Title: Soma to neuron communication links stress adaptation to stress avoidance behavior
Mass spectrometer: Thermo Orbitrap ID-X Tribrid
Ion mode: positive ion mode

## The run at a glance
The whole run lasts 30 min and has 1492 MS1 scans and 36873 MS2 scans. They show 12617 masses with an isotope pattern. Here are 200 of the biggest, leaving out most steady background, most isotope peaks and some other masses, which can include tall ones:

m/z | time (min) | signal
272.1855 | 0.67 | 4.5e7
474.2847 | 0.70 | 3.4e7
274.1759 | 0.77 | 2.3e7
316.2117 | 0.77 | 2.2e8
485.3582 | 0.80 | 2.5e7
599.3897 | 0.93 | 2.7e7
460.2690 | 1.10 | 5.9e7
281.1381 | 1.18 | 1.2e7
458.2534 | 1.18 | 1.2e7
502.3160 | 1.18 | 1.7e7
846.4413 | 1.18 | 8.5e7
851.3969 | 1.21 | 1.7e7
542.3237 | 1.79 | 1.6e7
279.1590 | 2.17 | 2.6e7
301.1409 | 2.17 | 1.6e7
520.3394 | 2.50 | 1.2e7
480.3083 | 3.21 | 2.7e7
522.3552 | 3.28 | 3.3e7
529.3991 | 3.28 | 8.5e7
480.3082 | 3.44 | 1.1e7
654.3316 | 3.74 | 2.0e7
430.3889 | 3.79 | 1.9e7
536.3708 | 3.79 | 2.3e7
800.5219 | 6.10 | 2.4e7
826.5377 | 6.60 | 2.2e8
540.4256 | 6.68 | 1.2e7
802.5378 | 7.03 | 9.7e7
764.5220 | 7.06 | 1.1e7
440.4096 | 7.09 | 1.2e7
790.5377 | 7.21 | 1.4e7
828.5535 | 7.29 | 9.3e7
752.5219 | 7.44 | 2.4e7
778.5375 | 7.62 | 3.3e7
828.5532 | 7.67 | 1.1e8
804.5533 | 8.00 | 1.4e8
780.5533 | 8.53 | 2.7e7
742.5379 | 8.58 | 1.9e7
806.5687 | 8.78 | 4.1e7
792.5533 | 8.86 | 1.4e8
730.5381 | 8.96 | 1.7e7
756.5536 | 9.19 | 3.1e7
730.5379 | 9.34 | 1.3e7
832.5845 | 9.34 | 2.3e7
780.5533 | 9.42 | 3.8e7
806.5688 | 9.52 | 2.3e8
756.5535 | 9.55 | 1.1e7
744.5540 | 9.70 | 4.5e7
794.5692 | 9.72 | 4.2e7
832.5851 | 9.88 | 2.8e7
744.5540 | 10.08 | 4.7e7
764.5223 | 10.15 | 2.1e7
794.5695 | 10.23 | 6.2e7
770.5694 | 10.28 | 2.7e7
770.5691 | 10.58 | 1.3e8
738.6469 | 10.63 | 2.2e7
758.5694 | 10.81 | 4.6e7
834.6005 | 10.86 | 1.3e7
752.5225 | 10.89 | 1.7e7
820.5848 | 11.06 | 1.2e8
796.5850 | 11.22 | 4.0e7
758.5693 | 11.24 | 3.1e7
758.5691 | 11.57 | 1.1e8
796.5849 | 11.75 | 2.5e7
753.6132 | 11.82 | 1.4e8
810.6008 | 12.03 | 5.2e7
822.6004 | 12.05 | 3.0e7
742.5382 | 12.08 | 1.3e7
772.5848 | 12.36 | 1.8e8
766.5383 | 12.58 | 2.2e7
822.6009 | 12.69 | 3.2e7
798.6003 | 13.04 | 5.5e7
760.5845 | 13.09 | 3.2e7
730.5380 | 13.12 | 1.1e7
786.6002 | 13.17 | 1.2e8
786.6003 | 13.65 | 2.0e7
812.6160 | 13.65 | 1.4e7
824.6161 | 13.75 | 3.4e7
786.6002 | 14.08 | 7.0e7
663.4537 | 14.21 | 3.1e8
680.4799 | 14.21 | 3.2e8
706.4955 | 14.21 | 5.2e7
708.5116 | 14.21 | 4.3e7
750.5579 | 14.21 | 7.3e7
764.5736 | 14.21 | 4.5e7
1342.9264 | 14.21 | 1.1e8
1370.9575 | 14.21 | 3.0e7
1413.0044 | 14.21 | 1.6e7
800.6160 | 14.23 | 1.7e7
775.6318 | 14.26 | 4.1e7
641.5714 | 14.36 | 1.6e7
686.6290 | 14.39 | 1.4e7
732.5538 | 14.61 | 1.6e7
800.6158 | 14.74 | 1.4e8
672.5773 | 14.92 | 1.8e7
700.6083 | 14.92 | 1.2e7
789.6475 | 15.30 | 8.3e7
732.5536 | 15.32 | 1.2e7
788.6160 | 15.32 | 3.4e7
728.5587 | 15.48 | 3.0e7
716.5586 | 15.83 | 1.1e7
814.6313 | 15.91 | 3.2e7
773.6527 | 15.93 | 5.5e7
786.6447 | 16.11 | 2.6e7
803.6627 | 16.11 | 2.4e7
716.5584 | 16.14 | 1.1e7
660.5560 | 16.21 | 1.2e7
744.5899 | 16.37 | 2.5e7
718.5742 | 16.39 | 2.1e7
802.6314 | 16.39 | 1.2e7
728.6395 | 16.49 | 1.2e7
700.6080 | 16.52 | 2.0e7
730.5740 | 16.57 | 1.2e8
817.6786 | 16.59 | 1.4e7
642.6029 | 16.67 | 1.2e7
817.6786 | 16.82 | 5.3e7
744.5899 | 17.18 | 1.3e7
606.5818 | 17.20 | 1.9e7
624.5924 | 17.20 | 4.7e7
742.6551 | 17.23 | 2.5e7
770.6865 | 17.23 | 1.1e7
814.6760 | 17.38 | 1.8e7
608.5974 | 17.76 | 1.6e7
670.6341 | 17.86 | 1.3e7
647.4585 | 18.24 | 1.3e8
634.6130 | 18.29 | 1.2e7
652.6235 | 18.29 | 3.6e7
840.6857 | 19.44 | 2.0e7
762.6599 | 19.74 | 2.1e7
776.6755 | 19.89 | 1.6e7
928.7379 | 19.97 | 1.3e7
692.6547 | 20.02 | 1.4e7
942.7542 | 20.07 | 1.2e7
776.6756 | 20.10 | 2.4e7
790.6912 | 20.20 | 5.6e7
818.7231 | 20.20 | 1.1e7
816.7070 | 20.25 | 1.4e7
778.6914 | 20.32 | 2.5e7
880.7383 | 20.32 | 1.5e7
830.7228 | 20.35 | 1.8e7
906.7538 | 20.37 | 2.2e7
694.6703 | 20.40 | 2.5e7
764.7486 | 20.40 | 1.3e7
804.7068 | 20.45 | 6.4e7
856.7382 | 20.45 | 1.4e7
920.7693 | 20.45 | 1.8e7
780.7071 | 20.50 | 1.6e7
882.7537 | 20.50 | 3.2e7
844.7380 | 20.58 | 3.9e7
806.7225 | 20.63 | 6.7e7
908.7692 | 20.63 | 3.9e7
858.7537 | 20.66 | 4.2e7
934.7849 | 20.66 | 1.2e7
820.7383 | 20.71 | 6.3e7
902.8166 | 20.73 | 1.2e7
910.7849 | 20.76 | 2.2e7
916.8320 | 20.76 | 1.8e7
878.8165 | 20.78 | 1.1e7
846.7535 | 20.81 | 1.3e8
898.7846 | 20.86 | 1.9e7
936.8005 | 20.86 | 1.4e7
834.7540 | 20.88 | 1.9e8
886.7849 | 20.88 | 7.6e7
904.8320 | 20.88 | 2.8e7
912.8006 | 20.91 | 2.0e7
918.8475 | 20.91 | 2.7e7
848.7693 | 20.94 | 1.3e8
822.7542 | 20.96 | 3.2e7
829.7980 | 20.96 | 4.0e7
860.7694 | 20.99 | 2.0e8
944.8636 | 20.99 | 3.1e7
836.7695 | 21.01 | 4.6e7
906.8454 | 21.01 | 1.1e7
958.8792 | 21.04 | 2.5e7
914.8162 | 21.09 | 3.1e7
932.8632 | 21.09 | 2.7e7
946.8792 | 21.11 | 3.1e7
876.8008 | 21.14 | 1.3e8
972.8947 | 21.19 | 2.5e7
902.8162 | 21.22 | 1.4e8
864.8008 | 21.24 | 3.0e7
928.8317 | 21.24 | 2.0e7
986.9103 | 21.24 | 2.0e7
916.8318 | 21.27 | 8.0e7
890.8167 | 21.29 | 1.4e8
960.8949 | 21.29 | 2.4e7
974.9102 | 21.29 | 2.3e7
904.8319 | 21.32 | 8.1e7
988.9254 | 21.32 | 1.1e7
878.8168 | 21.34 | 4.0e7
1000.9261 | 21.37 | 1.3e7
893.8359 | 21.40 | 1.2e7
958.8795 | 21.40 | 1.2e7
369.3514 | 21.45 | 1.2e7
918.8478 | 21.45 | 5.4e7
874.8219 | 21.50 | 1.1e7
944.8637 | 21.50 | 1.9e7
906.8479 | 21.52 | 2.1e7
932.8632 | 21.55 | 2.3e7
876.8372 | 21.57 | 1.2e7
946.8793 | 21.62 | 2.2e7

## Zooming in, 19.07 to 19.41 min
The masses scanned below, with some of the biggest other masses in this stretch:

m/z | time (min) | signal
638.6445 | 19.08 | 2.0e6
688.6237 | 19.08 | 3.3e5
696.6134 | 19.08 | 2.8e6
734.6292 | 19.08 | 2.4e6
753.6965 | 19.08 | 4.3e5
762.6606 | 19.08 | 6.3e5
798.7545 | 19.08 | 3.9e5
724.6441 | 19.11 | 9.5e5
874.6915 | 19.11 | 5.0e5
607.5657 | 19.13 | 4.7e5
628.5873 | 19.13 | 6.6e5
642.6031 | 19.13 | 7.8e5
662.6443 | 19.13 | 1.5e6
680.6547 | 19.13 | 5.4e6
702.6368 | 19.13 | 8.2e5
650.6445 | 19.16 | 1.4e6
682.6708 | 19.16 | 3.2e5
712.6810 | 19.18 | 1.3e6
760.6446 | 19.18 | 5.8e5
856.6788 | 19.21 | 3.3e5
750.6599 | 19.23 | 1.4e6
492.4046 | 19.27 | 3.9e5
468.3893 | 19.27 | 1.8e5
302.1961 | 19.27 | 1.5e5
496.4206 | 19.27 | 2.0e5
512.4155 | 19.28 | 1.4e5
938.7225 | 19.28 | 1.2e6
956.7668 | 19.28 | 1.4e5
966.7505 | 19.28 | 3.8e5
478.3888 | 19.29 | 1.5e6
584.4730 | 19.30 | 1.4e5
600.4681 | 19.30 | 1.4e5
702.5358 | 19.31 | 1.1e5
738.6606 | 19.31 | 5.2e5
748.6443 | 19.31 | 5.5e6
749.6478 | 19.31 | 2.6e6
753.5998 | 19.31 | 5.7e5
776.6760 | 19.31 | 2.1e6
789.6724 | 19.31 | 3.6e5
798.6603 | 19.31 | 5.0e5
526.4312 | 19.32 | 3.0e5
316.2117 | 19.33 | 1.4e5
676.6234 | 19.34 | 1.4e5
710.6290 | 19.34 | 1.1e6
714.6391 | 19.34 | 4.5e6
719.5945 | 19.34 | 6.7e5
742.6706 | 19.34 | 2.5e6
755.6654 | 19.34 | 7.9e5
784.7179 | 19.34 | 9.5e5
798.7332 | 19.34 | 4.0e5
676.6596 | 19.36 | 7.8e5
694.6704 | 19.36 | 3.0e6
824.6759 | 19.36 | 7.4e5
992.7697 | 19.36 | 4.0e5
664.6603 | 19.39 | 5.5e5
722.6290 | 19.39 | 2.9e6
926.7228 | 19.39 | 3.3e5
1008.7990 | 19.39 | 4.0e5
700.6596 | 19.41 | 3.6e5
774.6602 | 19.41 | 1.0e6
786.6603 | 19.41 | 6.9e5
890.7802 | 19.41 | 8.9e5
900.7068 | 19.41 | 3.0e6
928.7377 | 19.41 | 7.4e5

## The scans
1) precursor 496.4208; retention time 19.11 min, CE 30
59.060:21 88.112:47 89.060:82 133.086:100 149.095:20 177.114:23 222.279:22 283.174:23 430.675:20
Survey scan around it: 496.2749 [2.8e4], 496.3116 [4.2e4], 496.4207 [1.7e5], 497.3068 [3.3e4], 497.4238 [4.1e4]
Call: Ion formula probably C26H58NO7+. Estimated probability 0.68.
Peak assignments:
  283.174: C12H27O7+
  149.095: C10H13O+

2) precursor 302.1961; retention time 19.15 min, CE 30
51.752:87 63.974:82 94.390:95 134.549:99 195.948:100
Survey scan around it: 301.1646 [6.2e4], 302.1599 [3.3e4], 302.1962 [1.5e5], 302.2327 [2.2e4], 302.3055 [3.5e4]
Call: Ion formula probably C15H28NO5+. This scan alone may not settle the call. Much of the strong signal is not assigned to this ion.

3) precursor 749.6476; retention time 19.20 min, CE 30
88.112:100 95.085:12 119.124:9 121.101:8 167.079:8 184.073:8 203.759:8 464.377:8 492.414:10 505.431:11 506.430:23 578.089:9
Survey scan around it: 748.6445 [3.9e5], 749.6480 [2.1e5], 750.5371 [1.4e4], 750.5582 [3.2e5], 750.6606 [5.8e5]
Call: Composition C46H86NO6+; not identified further. The selected precursor is its M+1 isotope peak. Estimated probability 0.92.

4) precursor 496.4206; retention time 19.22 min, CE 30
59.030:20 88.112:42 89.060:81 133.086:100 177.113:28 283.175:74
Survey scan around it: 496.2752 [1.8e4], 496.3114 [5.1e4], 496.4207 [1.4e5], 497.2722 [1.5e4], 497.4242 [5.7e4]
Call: Composition C26H58NO7+; not identified further. Estimated probability 0.92.
Peak assignments:
  283.175: C12H27O7+

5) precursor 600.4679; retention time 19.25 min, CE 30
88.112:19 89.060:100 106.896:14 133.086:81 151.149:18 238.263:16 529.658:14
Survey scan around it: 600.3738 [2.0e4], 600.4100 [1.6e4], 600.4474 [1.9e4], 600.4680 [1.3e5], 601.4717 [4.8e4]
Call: [M+NH4]+ of C30H62O10; a weak lead is Polidocanol, CCCCCCCCCCCCOCCOCCOCCOCCOCCOCCOCCOCCOCCO or something close to it. Estimated probability 0.67. Likely class: Organooxygen compounds.
Peak assignments:
  133.086: C6H13O3+
  89.060: C4H9O2+

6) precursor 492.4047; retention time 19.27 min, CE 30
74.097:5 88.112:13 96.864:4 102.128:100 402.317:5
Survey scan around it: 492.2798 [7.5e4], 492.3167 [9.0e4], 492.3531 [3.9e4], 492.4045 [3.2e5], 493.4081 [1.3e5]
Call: Ion formula probably C30H54NO4+. Estimated probability 0.80.

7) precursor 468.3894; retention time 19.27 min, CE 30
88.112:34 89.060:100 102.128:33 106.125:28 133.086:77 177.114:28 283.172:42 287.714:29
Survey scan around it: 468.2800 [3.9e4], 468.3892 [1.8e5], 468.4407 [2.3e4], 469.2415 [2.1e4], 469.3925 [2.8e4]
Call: Ion formula probably C24H54NO7+. Estimated probability 0.77. Likely class: Organooxygen compounds.

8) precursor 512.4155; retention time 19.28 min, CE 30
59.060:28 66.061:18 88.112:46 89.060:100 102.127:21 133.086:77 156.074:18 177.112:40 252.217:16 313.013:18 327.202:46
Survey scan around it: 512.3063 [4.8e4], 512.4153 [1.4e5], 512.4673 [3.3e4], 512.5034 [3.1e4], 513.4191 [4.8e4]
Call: Composition C26H58NO8+; not identified further. Estimated probability 0.99. Likely class: Organooxygen compounds.
Peak assignments:
  177.112: C8H17O4+
  133.086: C6H13O3+
  89.060: C4H9O2+

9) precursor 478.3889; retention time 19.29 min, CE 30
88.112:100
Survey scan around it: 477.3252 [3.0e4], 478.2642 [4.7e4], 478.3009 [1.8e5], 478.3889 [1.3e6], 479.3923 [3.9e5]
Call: Ion formula probably C29H52NO4+. Estimated probability 0.73. Likely class: Steroids and steroid derivatives.
Peak assignments:
  88.112: C5H14N+

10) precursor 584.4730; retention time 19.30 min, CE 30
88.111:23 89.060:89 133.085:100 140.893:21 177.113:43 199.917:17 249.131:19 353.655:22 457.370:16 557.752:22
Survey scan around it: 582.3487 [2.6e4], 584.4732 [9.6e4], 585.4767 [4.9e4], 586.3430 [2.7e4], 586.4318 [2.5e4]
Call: Composition C30H66NO9+; not identified further. Estimated probability 0.97. Likely class: Organooxygen compounds.
Peak assignments:
  177.113: C8H17O4+
  133.085: C6H13O3+
  89.060: C4H9O2+

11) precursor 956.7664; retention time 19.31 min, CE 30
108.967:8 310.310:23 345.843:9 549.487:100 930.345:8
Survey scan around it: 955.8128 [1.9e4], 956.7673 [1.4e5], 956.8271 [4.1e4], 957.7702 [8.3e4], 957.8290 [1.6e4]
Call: [M+H]+ of C55H106NO9P; a weak lead is CCCCCCCCC=CCCCCCCCCCCCCCC(=O)OC(COC(=O)CCCCCCC)COP(=O)(O)OCCNC(=O)CCCCCCCCCCCCCCCCC or something close to it. Estimated probability 0.51.
Peak assignments:
  549.487: C35H65O4+
  310.310: C20H40NO+

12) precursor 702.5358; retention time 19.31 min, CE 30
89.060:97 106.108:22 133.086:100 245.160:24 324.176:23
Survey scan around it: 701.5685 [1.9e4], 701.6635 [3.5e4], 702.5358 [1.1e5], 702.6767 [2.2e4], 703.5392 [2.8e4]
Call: [M+NH4]+ of C35H72O12; a weak lead is CCCCCCCCCCCCCOCCOCCOCCOCCOCCOCCOCCOCCOCCOCCOCCO or something close to it. Estimated probability 0.51.
Structure candidates for C35H72O12 [M+NH4]+, most likely first:
  CCCCCCCCCCCCCOCCOCCOCCOCCOCCOCCOCCOCCOCCOCCOCCO (0.15)
  not listed (0.85)
Peak assignments:
  133.086: C6H13O3+
  89.060: C4H9O2+

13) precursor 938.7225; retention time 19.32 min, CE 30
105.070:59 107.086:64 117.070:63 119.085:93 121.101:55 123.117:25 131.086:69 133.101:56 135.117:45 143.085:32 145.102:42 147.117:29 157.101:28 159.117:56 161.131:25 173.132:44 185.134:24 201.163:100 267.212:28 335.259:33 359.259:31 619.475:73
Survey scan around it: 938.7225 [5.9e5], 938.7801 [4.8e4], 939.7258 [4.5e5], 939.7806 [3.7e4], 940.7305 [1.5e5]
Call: Composition C61H96NO6+; not identified further. Estimated probability 1.00. Likely class: Glycerolipids.
Peak assignments:
  619.475: C44H61NO+•
  201.163: C15H21+
  173.132: C13H17+
  161.131: C12H17+
  159.117: C12H15+
  157.101: C12H13+
  147.117: C11H15+
  145.102: C11H13+
  143.085: C11H11+
  135.117: C10H15+
  133.101: C10H13+
  131.086: C10H11+
  123.117: C9H15+
  121.101: C9H13+
  119.085: C9H11+
  117.070: C9H9+
  107.086: C8H11+
  105.070: C8H9+

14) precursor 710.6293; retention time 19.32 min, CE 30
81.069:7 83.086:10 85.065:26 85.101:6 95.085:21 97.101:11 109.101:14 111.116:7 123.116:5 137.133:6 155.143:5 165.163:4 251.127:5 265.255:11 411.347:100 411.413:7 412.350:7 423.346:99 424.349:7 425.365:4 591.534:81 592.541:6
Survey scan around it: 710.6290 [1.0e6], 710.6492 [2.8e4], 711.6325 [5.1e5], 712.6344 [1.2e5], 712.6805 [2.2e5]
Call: C43H84NO6+; most likely C43H80O6 as [M+NH4]+. No structure assigned. Estimated probability 0.99. Likely class: Glycerolipids.
Peak assignments:
  591.534: C38H71O4+ loss of C5H13NO2
  423.346: C26H47O4+
  411.347: C25H47O4+
  251.127: C14H19O4+
  165.163: C12H21+
  155.143: C10H19O+
  137.133: C10H17+
  123.116: C9H15+
  111.116: C8H15+
  109.101: C8H13+
  97.101: C7H13+
  95.085: C7H11+
  85.101: C6H13+
  85.065: C5H9O+
  83.086: C6H11+
  81.069: C6H9+

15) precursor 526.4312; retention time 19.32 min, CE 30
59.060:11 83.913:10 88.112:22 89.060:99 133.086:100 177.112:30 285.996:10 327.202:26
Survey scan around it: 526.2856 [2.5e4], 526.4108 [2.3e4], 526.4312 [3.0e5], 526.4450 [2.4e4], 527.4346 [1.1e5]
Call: Composition C27H60NO8+; not identified further. Estimated probability 0.99. Likely class: Organooxygen compounds.

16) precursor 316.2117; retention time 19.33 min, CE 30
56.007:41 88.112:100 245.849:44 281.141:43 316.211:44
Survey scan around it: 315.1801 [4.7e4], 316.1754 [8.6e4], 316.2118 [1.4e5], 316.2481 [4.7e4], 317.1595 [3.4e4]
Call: Ion formula probably C16H30NO5+. The spectrum may be mixed.

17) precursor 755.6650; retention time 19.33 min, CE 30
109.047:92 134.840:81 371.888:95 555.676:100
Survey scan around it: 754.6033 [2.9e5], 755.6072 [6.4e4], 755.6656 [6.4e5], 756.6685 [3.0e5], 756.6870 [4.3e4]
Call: Ion formula probably C48H87N2O4+. Another ion of the same compound would help confirm this. Much of the strong signal is not assigned to this ion.

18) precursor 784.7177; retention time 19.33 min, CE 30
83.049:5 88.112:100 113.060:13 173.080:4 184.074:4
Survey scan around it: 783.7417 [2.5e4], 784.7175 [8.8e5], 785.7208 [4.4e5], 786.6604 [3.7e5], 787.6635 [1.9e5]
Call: Ion formula probably C51H94NO4+. This scan alone may not settle the call. Estimated probability 0.73.
Peak assignments:
  173.080: C8H13O4+
  113.060: C6H9O2+
  83.049: C5H7O+

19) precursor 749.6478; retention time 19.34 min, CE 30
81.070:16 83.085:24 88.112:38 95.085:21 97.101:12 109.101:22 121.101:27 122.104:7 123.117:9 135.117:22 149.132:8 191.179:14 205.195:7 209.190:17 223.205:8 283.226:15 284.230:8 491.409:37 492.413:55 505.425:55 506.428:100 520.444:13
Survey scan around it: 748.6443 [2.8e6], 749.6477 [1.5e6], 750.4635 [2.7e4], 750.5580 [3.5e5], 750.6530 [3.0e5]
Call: Composition C46H86NO6+; not identified further. Estimated probability 0.97. Likely class: Glycerolipids. The selected precursor is its M+1 isotope peak.

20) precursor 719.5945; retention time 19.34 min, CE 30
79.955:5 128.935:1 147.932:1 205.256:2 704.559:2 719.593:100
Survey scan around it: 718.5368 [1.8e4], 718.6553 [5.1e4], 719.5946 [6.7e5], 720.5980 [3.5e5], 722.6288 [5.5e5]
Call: Ion formula probably C46H80NaO4+. Another ion of the same compound would help confirm this.

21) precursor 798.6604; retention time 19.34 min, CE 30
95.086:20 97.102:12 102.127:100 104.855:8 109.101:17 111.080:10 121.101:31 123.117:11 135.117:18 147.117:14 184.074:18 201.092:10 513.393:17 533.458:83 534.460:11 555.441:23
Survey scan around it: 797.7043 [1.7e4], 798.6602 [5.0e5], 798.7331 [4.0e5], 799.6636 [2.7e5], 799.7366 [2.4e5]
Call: Composition C50H88NO6+; not identified further. Estimated probability 1.00. Likely class: Glycerolipids.
Peak assignments:
  555.441: C36H59O4+
  533.458: C37H59NO+•
  513.393: C33H53O4+
  147.117: C11H15+
  135.117: C10H15+
  123.117: C9H15+
  121.101: C9H13+
  111.080: C7H11O+
  109.101: C8H13+
  97.102: C7H13+
  95.086: C7H11+

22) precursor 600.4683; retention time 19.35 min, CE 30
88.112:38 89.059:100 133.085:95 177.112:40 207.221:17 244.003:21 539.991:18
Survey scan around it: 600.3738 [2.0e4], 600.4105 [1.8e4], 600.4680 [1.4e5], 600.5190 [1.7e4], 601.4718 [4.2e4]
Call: Composition C30H66NO10+; not identified further. Estimated probability 0.99.
Peak assignments:
  177.112: C8H17O4+
  133.085: C6H13O3+
  89.059: C4H9O2+

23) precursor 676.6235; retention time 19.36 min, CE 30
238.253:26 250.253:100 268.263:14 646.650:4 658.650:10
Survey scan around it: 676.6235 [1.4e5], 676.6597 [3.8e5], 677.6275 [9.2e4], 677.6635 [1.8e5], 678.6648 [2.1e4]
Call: A weak lead: Cer 43:3;O3, C43H81NO4, [M+H]+. Estimated probability 0.51. The spectrum may be mixed.
Peak assignments:
  268.263: C17H34NO+
  250.253: C17H32N+
  238.253: C16H32N+

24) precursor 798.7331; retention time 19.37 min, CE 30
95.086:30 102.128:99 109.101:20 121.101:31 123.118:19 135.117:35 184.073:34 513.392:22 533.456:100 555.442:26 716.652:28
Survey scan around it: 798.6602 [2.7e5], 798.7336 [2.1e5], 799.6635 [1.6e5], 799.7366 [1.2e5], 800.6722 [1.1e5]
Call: By mass alone: 121.101 C9H13+, 109.101 C8H13+, 102.128 C6H16N+, 95.086 C7H11+. No confident formula. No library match. The spectrum may be mixed.

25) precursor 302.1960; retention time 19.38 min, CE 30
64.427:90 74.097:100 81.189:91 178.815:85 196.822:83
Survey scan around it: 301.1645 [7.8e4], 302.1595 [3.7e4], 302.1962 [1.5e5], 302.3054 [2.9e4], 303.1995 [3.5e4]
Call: Ion formula probably C15H28NO5+. Much of the strong signal is not assigned to this ion.

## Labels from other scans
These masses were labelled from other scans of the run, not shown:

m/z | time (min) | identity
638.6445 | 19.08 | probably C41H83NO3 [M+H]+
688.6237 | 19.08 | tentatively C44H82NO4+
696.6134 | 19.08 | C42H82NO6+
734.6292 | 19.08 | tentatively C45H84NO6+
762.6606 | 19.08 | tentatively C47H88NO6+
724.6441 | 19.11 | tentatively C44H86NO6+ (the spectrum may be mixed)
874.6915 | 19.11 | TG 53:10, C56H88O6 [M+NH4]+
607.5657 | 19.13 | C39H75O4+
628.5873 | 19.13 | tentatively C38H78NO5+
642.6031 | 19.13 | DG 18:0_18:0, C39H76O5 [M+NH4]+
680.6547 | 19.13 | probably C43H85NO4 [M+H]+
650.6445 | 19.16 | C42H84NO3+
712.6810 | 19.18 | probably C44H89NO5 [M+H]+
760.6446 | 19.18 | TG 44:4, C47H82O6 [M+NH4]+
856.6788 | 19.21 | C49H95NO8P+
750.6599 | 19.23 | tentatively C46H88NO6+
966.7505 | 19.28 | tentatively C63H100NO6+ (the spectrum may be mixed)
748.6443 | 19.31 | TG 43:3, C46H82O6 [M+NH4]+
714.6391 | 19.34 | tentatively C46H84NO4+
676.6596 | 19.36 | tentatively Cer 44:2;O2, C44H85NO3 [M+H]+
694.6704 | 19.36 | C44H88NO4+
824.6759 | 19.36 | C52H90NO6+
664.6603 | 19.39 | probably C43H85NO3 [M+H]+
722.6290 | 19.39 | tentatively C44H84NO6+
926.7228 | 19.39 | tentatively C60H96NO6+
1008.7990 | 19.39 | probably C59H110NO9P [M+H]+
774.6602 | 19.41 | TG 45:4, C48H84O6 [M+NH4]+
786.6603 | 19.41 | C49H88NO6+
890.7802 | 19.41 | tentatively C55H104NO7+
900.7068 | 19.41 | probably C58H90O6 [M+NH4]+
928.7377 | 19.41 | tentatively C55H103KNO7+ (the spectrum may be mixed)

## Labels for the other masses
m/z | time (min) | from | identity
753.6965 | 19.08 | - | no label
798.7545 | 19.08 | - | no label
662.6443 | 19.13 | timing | probably [M+H-H2O]+ of the molecule that gives 680.6547 (C43H85NO4)
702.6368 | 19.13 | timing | probably [M+Na]+ of the molecule that gives 680.6547 (C43H85NO4)
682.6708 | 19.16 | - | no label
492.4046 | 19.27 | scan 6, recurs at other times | tentatively C30H54NO4+ (perhaps background, or a peak's tail)
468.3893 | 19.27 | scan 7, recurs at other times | tentatively C24H54NO7+ (perhaps background, or a peak's tail)
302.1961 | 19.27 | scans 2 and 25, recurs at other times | tentatively C15H28NO5+ (the spectrum may be mixed) (perhaps background, or a peak's tail)
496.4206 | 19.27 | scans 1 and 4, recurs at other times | tentatively C26H58NO7+ (perhaps background, or a peak's tail)
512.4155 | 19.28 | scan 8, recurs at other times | C26H58NO8+ (perhaps background, or a peak's tail)
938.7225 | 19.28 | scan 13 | C61H96NO6+
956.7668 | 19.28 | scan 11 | tentatively CCCCCCCCC=CCCCCCCCCCCCCCC(=O)OC(COC(=O)CCCCCCC)COP(=O)(O)OCCNC(=O)CCCCCCCCCCCCCCCCC or an isomer, C55H106NO9P [M+H]+
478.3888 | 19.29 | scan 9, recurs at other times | tentatively C29H52NO4+ (perhaps background, or a peak's tail)
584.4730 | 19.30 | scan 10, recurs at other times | C30H66NO9+ (perhaps background, or a peak's tail)
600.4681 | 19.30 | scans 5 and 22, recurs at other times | tentatively Polidocanol or an isomer, C30H62O10 [M+NH4]+, usually a lab contaminant (perhaps background, or a peak's tail)
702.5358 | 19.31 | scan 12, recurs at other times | tentatively CCCCCCCCCCCCCOCCOCCOCCOCCOCCOCCOCCOCCOCCOCCOCCO or an isomer, C35H72O12 [M+NH4]+, usually a lab contaminant (perhaps background, or a peak's tail)
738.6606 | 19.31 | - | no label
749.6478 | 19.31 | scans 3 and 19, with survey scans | probably an isotope peak of 748.6443
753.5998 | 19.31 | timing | probably [M+Na]+ of the molecule that gives 748.6443 (TG 43:3)
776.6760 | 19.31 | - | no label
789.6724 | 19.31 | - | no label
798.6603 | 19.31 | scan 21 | C50H88NO6+
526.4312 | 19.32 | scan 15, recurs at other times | C27H60NO8+ (perhaps background, or a peak's tail)
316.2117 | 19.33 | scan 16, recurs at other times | tentatively C16H30NO5+ (the spectrum may be mixed) (perhaps background, or a peak's tail)
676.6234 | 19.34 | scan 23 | tentatively Cer 43:3;O3, C43H81NO4 [M+H]+ (the spectrum may be mixed)
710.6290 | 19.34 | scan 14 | probably C43H80O6 [M+NH4]+
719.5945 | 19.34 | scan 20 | tentatively C46H80NaO4+
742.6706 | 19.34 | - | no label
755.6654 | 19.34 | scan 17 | tentatively C48H87N2O4+ (the spectrum may be mixed)
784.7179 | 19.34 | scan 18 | tentatively C51H94NO4+
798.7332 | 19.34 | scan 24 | no label
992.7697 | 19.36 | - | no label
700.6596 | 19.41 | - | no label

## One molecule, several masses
- At 19.13 min, 3 masses probably come from one molecule, C43H85NO4: 680.6547 [M+H]+, 702.6368 [M+Na]+ and 662.6443 [M+H-H2O]+.
- At 19.31 min, 2 masses probably come from one molecule, TG 43:3 (C46H82O6): 748.6443 [M+NH4]+ and 753.5998 [M+Na]+.